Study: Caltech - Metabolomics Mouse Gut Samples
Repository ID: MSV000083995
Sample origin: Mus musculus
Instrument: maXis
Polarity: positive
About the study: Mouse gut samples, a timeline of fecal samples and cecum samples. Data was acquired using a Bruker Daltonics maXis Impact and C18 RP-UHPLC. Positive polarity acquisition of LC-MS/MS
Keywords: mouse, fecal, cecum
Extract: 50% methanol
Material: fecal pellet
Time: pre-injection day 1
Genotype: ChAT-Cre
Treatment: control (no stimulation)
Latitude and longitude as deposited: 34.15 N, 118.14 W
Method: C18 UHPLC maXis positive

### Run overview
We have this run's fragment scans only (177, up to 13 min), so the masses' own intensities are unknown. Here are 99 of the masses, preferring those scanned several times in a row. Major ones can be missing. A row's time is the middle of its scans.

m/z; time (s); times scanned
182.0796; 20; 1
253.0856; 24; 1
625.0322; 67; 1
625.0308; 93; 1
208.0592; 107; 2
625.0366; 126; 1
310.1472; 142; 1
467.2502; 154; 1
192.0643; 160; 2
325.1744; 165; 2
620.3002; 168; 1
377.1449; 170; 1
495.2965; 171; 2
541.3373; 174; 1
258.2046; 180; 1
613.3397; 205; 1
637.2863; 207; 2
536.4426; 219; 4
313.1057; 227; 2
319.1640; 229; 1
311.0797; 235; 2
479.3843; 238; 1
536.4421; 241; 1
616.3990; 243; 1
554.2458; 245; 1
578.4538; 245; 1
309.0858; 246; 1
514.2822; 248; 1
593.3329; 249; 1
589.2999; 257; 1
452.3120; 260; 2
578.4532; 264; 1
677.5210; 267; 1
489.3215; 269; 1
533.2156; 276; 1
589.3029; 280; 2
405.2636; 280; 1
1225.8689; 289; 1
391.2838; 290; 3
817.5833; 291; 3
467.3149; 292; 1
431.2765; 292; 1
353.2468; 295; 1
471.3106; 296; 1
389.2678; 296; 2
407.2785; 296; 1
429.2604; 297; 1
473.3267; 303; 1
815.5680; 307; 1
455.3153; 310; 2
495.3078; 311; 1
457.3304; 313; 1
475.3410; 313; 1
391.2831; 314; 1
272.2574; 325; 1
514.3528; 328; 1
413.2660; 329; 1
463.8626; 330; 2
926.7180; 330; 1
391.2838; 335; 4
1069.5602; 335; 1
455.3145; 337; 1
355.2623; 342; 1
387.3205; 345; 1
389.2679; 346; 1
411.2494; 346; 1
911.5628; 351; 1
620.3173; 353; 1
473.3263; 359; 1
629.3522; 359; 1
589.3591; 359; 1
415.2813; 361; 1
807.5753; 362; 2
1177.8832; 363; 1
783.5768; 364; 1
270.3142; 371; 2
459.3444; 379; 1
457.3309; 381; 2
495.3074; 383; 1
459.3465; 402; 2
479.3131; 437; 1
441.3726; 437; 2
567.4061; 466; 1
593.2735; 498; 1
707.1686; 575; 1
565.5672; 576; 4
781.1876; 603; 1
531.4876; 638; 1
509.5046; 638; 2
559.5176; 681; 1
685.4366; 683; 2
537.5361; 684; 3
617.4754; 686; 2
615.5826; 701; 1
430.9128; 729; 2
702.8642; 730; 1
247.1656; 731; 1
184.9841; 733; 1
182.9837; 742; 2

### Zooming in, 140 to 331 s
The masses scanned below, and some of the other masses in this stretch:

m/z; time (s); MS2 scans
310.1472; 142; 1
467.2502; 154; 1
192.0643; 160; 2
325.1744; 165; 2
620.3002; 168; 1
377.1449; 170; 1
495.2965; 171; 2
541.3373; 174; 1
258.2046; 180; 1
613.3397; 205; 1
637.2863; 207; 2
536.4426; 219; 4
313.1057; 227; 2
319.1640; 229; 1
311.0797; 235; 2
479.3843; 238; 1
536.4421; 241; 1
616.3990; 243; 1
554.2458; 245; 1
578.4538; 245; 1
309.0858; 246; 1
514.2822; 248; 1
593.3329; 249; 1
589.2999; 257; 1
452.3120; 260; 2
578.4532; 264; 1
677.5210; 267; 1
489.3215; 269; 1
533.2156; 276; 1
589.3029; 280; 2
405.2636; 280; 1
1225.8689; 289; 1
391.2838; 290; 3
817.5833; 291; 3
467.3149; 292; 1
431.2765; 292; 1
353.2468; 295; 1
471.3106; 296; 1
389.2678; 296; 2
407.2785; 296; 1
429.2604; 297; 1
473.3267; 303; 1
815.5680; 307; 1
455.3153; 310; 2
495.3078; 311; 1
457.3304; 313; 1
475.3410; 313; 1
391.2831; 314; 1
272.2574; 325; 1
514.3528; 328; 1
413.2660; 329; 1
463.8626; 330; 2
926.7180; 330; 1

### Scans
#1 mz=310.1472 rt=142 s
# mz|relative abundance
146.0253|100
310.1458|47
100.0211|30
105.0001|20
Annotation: Tentative composition C16H24NO3S+. Confidence 0.56.
Fragment ions: 100.0211 = C4H6NS+ | 105.0001 = C3H5O2S+ | 146.0253 = C5H8NO2S+ | 310.1458 = C16H24NO3S+ (precursor)
Structure candidates for C16H23NO3S [M+H]+, most likely first: 0.10 CCC(C)(C)c1ccc(OCC2NC(C(=O)O)CS2)cc1 | 0.08 Cc1ccc(C(C)(C)C)c(OCC2NC(C(=O)O)CS2)c1 | 0.82 none of these

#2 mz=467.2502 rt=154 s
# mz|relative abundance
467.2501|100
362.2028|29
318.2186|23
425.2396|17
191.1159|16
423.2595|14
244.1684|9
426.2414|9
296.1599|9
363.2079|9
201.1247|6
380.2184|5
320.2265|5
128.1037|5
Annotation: Tentative composition C22H35N4O7+. Confidence 0.58.
Fragment ions: 191.1159 = C11H15N2O+ | 244.1684 = C16H22NO+ | 318.2186 = C20H30O3+• | 423.2595 = C21H35N4O5+ | 425.2396 = C20H33N4O6+ | 467.2501 = C22H35N4O7+ (precursor)
Structure candidates for C22H34N4O7 [M+H]+, most likely first: 0.23 CC(=O)NC(CCCCN=c1ccn(CCCCC(NC(C)=O)C(=O)O)c(C)c1O)C(=O)O | 0.77 none of these

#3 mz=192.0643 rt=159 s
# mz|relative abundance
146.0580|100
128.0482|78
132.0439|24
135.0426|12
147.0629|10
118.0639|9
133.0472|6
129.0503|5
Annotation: Likely (2-oxo-2,3-dihydro-1H-indol-3-yl)acetic acid, O=C(O)CC1C(O)=Nc2ccccc21 (C10H9NO3, [M+H]+). Confidence 0.88. Likely class: Indoles and derivatives.
Fragment ions: 118.0639 = C8H8N+ | 128.0482 = C9H6N+ | 132.0439 = C8H6NO+ (piece *C1C(O)=Nc2ccccc21) | 135.0426 = C8H7O2+ | 146.0580 = C9H8NO+
Structure candidates for C10H9NO3 [M+H]+, most likely first: 0.88 (2-oxo-2,3-dihydro-1H-indol-3-yl)acetic acid, O=C(O)CC1C(O)=Nc2ccccc21 | 0.12 none of these

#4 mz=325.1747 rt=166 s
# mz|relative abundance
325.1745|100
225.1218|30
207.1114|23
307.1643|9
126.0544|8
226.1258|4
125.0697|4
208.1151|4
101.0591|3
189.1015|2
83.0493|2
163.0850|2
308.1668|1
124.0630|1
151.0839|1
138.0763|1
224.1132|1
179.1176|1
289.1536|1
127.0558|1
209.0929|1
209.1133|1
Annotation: Tentative composition C16H25N2O5+. The call may need more than this one scan. Confidence 0.58.
Fragment ions: 83.0493 = C5H7O+ | 101.0591 = C5H9O2+ | 125.0697 = C6H9N2O+ | 126.0544 = C6H8NO2+ | 163.0850 = C9H11N2O+ | 189.1015 = C11H13N2O+ | 207.1114 = C11H15N2O2+ | 225.1218 = C11H17N2O3+ | 307.1643 = C16H23N2O4+ | 325.1745 = C16H25N2O5+ (precursor)

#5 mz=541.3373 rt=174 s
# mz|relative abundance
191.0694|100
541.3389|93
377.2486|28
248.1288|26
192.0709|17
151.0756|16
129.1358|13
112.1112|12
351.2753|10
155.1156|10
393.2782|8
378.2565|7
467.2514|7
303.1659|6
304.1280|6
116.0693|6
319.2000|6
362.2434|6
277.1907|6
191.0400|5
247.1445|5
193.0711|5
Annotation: C30H45N4O5+; most likely C30H44N4O5 as [M+H]+. No structure assigned. Confidence 0.87.
Fragment ions: 112.1112 = C7H14N+ | 116.0693 = C5H10NO2+ | 191.0400 = C4H7N4O5+ | 191.0694 = C11H11O3+ | 248.1288 = C17H16N2+• | 277.1907 = C16H25N2O2+ | 303.1659 = C12H23N4O5+ | 304.1280 = C15H18N3O4+ | 319.2000 = C18H27N2O3+ | 393.2782 = C27H37O2+ | 467.2514 = C27H35N2O5+ | 541.3389 = C30H45N4O5+ (precursor)

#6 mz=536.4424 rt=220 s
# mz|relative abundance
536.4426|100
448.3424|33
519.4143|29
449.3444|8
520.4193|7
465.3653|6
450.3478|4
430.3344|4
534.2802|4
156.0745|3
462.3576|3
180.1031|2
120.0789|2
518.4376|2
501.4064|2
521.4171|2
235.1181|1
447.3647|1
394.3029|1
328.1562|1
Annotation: C31H58N3O4+; most likely C31H57N3O4 as [M+H]+. No structure assigned.

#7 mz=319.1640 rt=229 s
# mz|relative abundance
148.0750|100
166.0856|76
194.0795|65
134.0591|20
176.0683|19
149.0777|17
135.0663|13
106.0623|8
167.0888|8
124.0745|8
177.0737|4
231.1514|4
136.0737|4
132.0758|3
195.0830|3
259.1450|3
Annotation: C17H23N2O4+; most likely C17H22N2O4 as [M+H]+. No structure assigned. Confidence 0.88.
Fragment ions: 124.0745 = C7H10NO+ | 134.0591 = C8H8NO+ | 135.0663 = C8H9NO+• | 148.0750 = C9H10NO+ | 166.0856 = C9H12NO2+ | 176.0683 = C10H10NO2+ | 194.0795 = C10H12NO3+

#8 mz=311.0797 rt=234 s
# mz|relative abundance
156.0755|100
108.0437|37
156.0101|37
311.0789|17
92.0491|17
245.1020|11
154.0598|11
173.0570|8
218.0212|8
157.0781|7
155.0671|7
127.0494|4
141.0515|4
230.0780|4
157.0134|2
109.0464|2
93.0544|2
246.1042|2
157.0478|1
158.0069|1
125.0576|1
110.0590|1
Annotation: Likely Sulfadimethoxine, COc1cc(NS(=O)(=O)c2ccc(N)cc2)nc(OC)n1 (C12H14N4O4S, [M+H]+). Confidence 0.79.
Fragment ions: 92.0491 = C6H6N+ (piece *c1ccc(N)cc1) | 108.0437 = C6H6NO+ | 127.0494 = C5H7N2O2+ | 154.0598 = C6H8N3O2+ (piece *Nc1cc(OC)nc(OC)n1) | 156.0101 = C6H6NO2S+ (piece *S(=O)(=O)c1ccc(N)cc1) | 156.0755 = C6H10N3O2+ (piece *Nc1cc(OC)nc(OC)n1) | 218.0212 = C6H8N3O4S+ (piece *S(=O)(=O)Nc1cc(OC)nc(OC)n1) | 245.1020 = C12H13N4O2+ | 311.0789 = C12H15N4O4S+ (precursor)
Structure candidates for C12H14N4O4S [M+H]+, most likely first: 0.79 Sulfadimethoxine, COc1cc(NS(=O)(=O)c2ccc(N)cc2)nc(OC)n1 | 0.09 sulphamoprine, COc1cc(OC)nc(NS(=O)(=O)c2ccc(N)cc2)n1 | 0.05 Sulfadoxine, COc1ncnc(NS(=O)(=O)c2ccc(N)cc2)c1OC | 0.07 none of these

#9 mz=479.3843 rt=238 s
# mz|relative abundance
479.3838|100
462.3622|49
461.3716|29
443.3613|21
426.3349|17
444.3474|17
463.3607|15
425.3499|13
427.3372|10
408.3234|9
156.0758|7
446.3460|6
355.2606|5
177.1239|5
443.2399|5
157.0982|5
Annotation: C28H51N2O4+; most likely C28H50N2O4 as [M+H]+. No structure assigned. Confidence 0.97. Likely class: Steroids and steroid derivatives.
Fragment ions: 408.3234 = C28H42NO+ | 425.3499 = C28H45N2O+ | 426.3349 = C28H44NO2+ | 443.3613 = C28H47N2O2+ | 444.3474 = C28H46NO3+ | 446.3460 = C27H46N2O3+• | 461.3716 = C28H49N2O3+ | 463.3607 = C28H49NO4+• | 479.3838 = C28H51N2O4+ (precursor)
Structure candidates for C28H50N2O4 [M+H]+, most likely first: 0.18 CC(CCC(=O)NCCCCN)C1CCC2C3C(O)C(O)C4CC(O)CCC4(C)C3CCC12C (in silico) | 0.82 none of these

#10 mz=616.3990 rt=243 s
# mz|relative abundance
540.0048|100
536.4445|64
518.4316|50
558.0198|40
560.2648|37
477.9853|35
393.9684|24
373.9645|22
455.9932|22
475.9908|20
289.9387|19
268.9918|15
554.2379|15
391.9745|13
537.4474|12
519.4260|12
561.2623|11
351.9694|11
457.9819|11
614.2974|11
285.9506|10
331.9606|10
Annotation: Tentative composition C31H58N3O7S+. This scan alone may not settle the call. Some main peaks are unassigned, so the spectrum may be mixed.

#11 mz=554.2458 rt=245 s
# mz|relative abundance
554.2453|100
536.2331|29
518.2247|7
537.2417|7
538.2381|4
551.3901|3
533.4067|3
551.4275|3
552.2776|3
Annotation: Losses from the precursor: H2O to 536.2331, 2 H2O to 518.2247.

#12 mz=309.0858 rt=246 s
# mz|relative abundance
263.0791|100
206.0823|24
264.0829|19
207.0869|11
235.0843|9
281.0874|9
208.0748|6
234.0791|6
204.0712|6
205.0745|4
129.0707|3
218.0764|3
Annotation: Likely Flazin, O=C(O)c1cc2c([nH]c3ccccc32)c(-c2ccc(CO)o2)n1 (C17H12N2O4, [M+H]+). Confidence 0.80. Likely class: Harmala alkaloids.
Fragment ions: 206.0823 = C14H10N2+• | 208.0748 = C14H10NO+ | 235.0843 = C15H11N2O+ | 263.0791 = C16H11N2O2+
Structure candidates for C17H12N2O4 [M+H]+, most likely first: 0.80 Flazin, O=C(O)c1cc2c([nH]c3ccccc32)c(-c2ccc(CO)o2)n1 | 0.20 none of these

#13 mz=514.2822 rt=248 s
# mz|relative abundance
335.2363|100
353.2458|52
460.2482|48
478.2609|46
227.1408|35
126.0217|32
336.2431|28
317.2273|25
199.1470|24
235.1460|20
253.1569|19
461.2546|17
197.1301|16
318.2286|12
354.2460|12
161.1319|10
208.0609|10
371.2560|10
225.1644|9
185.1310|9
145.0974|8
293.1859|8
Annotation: [M+H]+ of C26H43NO7S; best candidate, uncertain: 7-oxo-taurodeoxycholate, CC(CCC(=O)NCCS(=O)(=O)O)C1CCC2C3C(=O)CC4CC(O)CCC4(C)C3CC(O)C12C. Confidence 0.69. Likely class: Steroids and steroid derivatives.
Fragment ions: 126.0217 = C2H8NO3S+ | 161.1319 = C12H17+ | 185.1310 = C14H17+ | 197.1301 = C15H17+ | 199.1470 = C15H19+ | 225.1644 = C14H25S+ | 227.1408 = C16H19O+ | 235.1460 = C18H19+ | 253.1569 = C18H21O+ | 317.2273 = C21H33S+ | 336.2431 = C24H32O+• | 353.2458 = C24H33O2+ | 371.2560 = C24H35O3+ | 460.2482 = C26H38NO4S+ | 461.2546 = C23H41O7S+ | 478.2609 = C26H40NO5S+
Structure candidates for C26H43NO7S [M+H]+, most likely first: 0.69 7-oxo-taurodeoxycholate, CC(CCC(=O)NCCS(=O)(=O)O)C1CCC2C3C(=O)CC4CC(O)CCC4(C)C3CC(O)C12C | 0.31 none of these

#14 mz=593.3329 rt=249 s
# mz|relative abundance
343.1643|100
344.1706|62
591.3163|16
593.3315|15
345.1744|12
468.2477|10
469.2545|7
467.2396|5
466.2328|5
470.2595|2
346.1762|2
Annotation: C33H45N4O6+; most likely C33H44N4O6 as [M+H]+. No structure assigned. Confidence 0.88. Likely class: Tetrapyrroles and derivatives.
Fragment ions: 343.1643 = C19H23N2O4+ | 344.1706 = C19H24N2O4+• | 467.2396 = C28H35O6+ | 469.2545 = C28H37O6+ | 593.3315 = C33H45N4O6+ (precursor)
Structure candidates for C33H44N4O6 [M+H]+, most likely first: 0.12 CCC1=C(C)C(=O)NC1CC1=NC(=Cc2[nH]c(CC3NC(=O)C(CC)C3C)c(C)c2CCC(=O)O)C(CCC(=O)O)=C1C (in silico) | 0.04 CCC=C(C)C(Cc1[nH]c(C=C2N=C(CC3NC(=O)C(C)=C3CC)C(C)=C2CCC(=O)O)c(CCC(=O)O)c1C)NC=O | 0.84 none of these

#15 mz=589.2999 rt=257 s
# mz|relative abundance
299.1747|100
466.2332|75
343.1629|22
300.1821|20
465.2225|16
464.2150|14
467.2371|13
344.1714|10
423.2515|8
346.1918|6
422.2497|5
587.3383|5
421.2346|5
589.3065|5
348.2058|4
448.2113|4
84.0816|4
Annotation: C33H41N4O6+; most likely C33H40N4O6 as [M+H]+. No structure assigned. Confidence 0.84. Likely class: Tetrapyrroles and derivatives. This scan alone may not settle the call.
Fragment ions: 299.1747 = C18H23N2O2+ | 300.1821 = C18H24N2O2+• | 343.1629 = C19H23N2O4+ | 348.2058 = C22H26N3O+ | 422.2497 = C23H36NO6+ | 464.2150 = C26H30N3O5+ | 465.2225 = C28H33O6+
Structure candidates for C33H40N4O6 [M+H]+, most likely first: 0.47 C=CC1=C(C)C(CC2=NC(=Cc3[nH]c(CC4NC(=O)C(C)=C4CC)c(C)c3CCC(=O)O)C(CCC(=O)O)=C2C)NC1=O | 0.53 none of these

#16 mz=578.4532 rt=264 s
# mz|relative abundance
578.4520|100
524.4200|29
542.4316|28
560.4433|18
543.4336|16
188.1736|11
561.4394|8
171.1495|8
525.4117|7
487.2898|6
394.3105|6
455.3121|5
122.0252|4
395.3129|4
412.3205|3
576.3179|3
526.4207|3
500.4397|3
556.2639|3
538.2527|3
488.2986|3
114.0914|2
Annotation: C33H60N3O5+; most likely C33H59N3O5 as [M+H]+. No structure assigned. Confidence 0.91. Likely class: Steroids and steroid derivatives. This scan alone may not settle the call.
Fragment ions: 114.0914 = C6H12NO+ | 188.1736 = C9H22N3O+ | 395.3129 = C24H43O4+ | 524.4200 = C33H54N3O2+ | 525.4117 = C29H55N3O5+• | 526.4207 = C29H56N3O5+ | 542.4316 = C33H56N3O3+ | 543.4336 = C33H57N3O3+• | 578.4520 = C33H60N3O5+ (precursor)
Structure candidates for C33H59N3O5 [M+H]+, most likely first: 0.17 CC(=O)NCCCCNCCCNC(=O)CCC(C)C1CCC2C3C(O)C(O)C4CC(O)CCC4(C)C3CCC12C | 0.17 N-acetyl-spermidine-CA, CC(=O)NCCCCNCCCNC(=O)CCC(C)C1CCC2C3C(O)CC4CC(O)CCC4(C)C3CC(O)C12C | 0.12 CC(=O)NCCCNCCCCNC(=O)CCC(C)C1CCC2C3C(O)CC4CC(O)CCC4(C)C3CC(O)C12C (in silico) | 0.54 none of these

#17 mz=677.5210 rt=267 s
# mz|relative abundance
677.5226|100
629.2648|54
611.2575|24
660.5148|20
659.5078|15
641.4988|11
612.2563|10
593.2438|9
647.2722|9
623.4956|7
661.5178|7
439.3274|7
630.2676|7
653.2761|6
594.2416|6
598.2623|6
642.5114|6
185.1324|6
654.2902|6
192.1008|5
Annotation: Losses from the precursor: H2O to 659.5078, 2 H2O to 641.4988.

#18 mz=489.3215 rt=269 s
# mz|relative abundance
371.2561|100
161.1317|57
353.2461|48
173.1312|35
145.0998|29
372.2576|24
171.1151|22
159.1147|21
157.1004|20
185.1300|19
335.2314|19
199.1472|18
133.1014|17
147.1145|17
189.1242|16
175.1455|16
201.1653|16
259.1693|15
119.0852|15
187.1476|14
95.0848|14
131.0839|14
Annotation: Tentative composition C29H45O6+. This scan alone may not settle the call. Confidence 0.86.
Fragment ions: 95.0848 = C7H11+ | 119.0852 = C9H11+ | 131.0839 = C10H11+ | 133.1014 = C10H13+ | 145.0998 = C11H13+ | 157.1004 = C12H13+ | 159.1147 = C12H15+ | 161.1317 = C12H17+ | 171.1151 = C13H15+ | 173.1312 = C13H17+ | 185.1300 = C14H17+ | 187.1476 = C14H19+ | 199.1472 = C15H19+ | 259.1693 = C17H23O2+ | 353.2461 = C24H33O2+ | 371.2561 = C24H35O3+
Structure candidates for C29H44O6 [M+H]+, most likely first: 0.23 CC1(C)CCC2(C(=O)O)CCC3=C(CCC4C3(C)CCC3C4(C)CC(O)C(O)C3(C)C(=O)O)C2C1 | 0.77 none of these

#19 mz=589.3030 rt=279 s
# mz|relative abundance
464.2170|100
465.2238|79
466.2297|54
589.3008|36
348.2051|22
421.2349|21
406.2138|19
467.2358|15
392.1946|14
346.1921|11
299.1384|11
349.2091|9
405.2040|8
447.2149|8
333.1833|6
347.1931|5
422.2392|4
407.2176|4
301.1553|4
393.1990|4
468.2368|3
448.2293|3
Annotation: C33H41N4O6+; most likely C33H40N4O6 as [M+H]+. No structure assigned. Confidence 0.87. Likely class: Tetrapyrroles and derivatives.
Fragment ions: 299.1384 = C17H19N2O3+ | 333.1833 = C23H25O2+ | 346.1921 = C24H26O2+• | 348.2051 = C22H26N3O+ | 392.1946 = C23H26N3O3+ | 405.2040 = C26H29O4+ | 406.2138 = C29H28NO+ | 447.2149 = C28H31O5+ | 465.2238 = C28H33O6+ | 466.2297 = C26H32N3O5+ | 589.3008 = C33H41N4O6+ (precursor)
Structure candidates for C33H40N4O6 [M+H]+, most likely first: 0.13 CC=C1C(=CC2=NC(=Cc3[nH]c(CC4NC(=O)C(CC)=C4C)c(C)c3CCC(=O)O)C(CCC(=O)O)=C2C)NC(=O)C1C (in silico) | 0.87 none of these

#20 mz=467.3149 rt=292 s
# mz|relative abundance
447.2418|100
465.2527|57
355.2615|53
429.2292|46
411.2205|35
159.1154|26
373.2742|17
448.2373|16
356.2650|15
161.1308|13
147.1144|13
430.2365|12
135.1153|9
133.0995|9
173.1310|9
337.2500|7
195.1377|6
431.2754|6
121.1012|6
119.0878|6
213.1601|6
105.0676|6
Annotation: Low-mass fragments fit 173.1310 C13H17+, 161.1308 C12H17+, 159.1154 C12H15+, 135.1153 C10H15+, 121.1012 C9H13+.

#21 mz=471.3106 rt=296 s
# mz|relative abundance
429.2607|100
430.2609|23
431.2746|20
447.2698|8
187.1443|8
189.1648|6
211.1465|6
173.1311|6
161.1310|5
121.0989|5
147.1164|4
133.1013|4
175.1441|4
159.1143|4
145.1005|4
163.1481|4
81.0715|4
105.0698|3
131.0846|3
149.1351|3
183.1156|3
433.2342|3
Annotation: C29H43O5+; most likely C29H42O5 as [M+H]+. No structure assigned. This scan alone may not settle the call. Confidence 0.74.
Fragment ions: 133.1013 = C10H13+ | 147.1164 = C11H15+ | 161.1310 = C12H17+ | 173.1311 = C13H17+ | 211.1465 = C16H19+ | 429.2607 = C26H37O5+ | 431.2746 = C26H39O5+

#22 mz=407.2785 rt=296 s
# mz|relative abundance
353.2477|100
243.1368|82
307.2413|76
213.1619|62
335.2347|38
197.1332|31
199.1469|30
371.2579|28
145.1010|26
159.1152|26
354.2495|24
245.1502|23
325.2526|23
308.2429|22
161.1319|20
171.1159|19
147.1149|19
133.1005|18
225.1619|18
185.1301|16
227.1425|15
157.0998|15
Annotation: [M+H]+ of 3-alpha-7-beta-12-keto (C24H38O5); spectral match. CC(CCC(=O)O)C1CCC2C3C(O)CC4CC(O)CCC4(C)C3CC(=O)C12C.
Fragment ions: 133.1005 = C10H13+ | 145.1010 = C11H13+ | 147.1149 = C11H15+ | 157.0998 = C12H13+ | 159.1152 = C12H15+ | 161.1319 = C12H17+ | 171.1159 = C13H15+ | 185.1301 = C14H17+ | 199.1469 = C15H19+ | 213.1619 = C16H21+ | 307.2413 = C23H31+ | 325.2526 = C23H33O+ | 335.2347 = C24H31O+ | 353.2477 = C24H33O2+ | 371.2579 = C24H35O3+

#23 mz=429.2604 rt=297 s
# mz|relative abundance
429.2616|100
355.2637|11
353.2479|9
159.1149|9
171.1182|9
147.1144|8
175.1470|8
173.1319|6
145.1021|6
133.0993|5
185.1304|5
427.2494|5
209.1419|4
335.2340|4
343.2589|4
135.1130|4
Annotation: Comes out with scan 22, and the two masses fit one molecule, C24H38O5, as [M+H]+ there and [M+Na]+ here. So this ion is probably C24H38NaO5+.
Fragment ions: 133.0993 = C10H13+ | 159.1149 = C12H15+ | 173.1319 = C13H17+ | 175.1470 = C13H19+ | 185.1304 = C14H17+ | 343.2589 = C21H36NaO2+ | 429.2616 = C24H38NaO5+ (precursor)

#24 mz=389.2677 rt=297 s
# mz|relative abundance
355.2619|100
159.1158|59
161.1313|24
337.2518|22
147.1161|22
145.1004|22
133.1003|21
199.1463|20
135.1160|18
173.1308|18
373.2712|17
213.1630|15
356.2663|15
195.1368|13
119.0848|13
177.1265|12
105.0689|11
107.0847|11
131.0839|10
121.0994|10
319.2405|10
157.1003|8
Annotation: Elutes with scan 22, and the two masses fit one molecule, C24H38O5, as [M+H]+ there and [M+H-H2O]+ here. So this ion is probably C24H37O4+.
Fragment ions: 105.0689 = C8H9+ | 107.0847 = C8H11+ | 119.0848 = C9H11+ | 121.0994 = C9H13+ | 131.0839 = C10H11+ | 133.1003 = C10H13+ | 135.1160 = C10H15+ | 145.1004 = C11H13+ | 147.1161 = C11H15+ | 157.1003 = C12H13+ | 159.1158 = C12H15+ | 161.1313 = C12H17+ | 173.1308 = C13H17+ | 177.1265 = C12H17O+ | 195.1368 = C12H19O2+ | 199.1463 = C15H19+ | 213.1630 = C16H21+

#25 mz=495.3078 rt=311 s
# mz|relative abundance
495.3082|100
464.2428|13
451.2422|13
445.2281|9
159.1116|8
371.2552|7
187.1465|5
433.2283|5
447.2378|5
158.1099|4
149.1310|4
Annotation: Composition C29H44NaO5+; not identified further. This ion alone may not settle the call.

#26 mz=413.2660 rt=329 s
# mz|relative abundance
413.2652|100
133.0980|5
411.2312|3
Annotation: Tentative composition C26H37O4+. This scan alone may not settle the call.

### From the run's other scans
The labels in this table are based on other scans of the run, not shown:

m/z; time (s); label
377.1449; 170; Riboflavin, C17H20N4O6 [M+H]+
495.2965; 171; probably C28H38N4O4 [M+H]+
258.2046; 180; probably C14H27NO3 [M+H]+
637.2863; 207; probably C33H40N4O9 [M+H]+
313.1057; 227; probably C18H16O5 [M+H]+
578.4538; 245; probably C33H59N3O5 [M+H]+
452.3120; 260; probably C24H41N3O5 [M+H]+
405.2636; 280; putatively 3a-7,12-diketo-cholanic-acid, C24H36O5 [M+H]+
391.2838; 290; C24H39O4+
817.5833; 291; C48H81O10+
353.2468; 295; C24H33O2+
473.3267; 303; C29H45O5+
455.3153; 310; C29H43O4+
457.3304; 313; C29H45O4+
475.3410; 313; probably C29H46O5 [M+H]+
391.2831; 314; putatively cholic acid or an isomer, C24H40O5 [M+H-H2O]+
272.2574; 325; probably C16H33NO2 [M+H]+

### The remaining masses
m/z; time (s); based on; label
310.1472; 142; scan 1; tentatively C16H24NO3S+
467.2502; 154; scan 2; tentatively C22H35N4O7+
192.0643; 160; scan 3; likely (2-oxo-2,3-dihydro-1H-indol-3-yl)acetic acid, C10H9NO3 [M+H]+
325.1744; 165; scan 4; tentatively C16H25N2O5+
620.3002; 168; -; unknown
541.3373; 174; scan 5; probably C30H44N4O5 [M+H]+
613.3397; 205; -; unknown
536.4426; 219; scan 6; probably C31H57N3O4 [M+H]+
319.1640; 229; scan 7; probably C17H22N2O4 [M+H]+
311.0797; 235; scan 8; likely Sulfadimethoxine, C12H14N4O4S [M+H]+, often an added standard
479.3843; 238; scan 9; probably C28H50N2O4 [M+H]+
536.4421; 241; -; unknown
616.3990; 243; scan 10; tentatively C31H58N3O7S+ (the spectrum may be mixed)
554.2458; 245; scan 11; unknown
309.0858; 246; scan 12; likely Flazin, C17H12N2O4 [M+H]+
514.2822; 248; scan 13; tentatively 7-oxo-taurodeoxycholate, C26H43NO7S [M+H]+
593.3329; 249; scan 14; probably C33H44N4O6 [M+H]+
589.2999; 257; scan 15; probably C33H40N4O6 [M+H]+
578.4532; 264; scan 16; probably C33H59N3O5 [M+H]+
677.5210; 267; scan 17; unknown
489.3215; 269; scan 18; tentatively C29H45O6+
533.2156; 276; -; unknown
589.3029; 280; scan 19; probably C33H40N4O6 [M+H]+
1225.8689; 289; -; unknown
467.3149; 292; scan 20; unknown
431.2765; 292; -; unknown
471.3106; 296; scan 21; probably C29H42O5 [M+H]+
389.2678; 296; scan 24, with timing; probably [M+H-H2O]+ of the molecule that gives 407.2785 (putatively 3-alpha-7-beta-12-keto)
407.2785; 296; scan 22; putatively 3-alpha-7-beta-12-keto, C24H38O5 [M+H]+
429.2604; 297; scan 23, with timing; probably [M+Na]+ of the molecule that gives 407.2785 (putatively 3-alpha-7-beta-12-keto)
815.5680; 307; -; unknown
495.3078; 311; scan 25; probably C29H44NaO5+
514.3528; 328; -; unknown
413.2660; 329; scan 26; tentatively C26H37O4+
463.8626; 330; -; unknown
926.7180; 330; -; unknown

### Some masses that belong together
- At 296 s, 3 masses probably come from one molecule, putatively 3-alpha-7-beta-12-keto (C24H38O5): 407.2785 [M+H]+, 429.2604 [M+Na]+ and 389.2678 [M+H-H2O]+.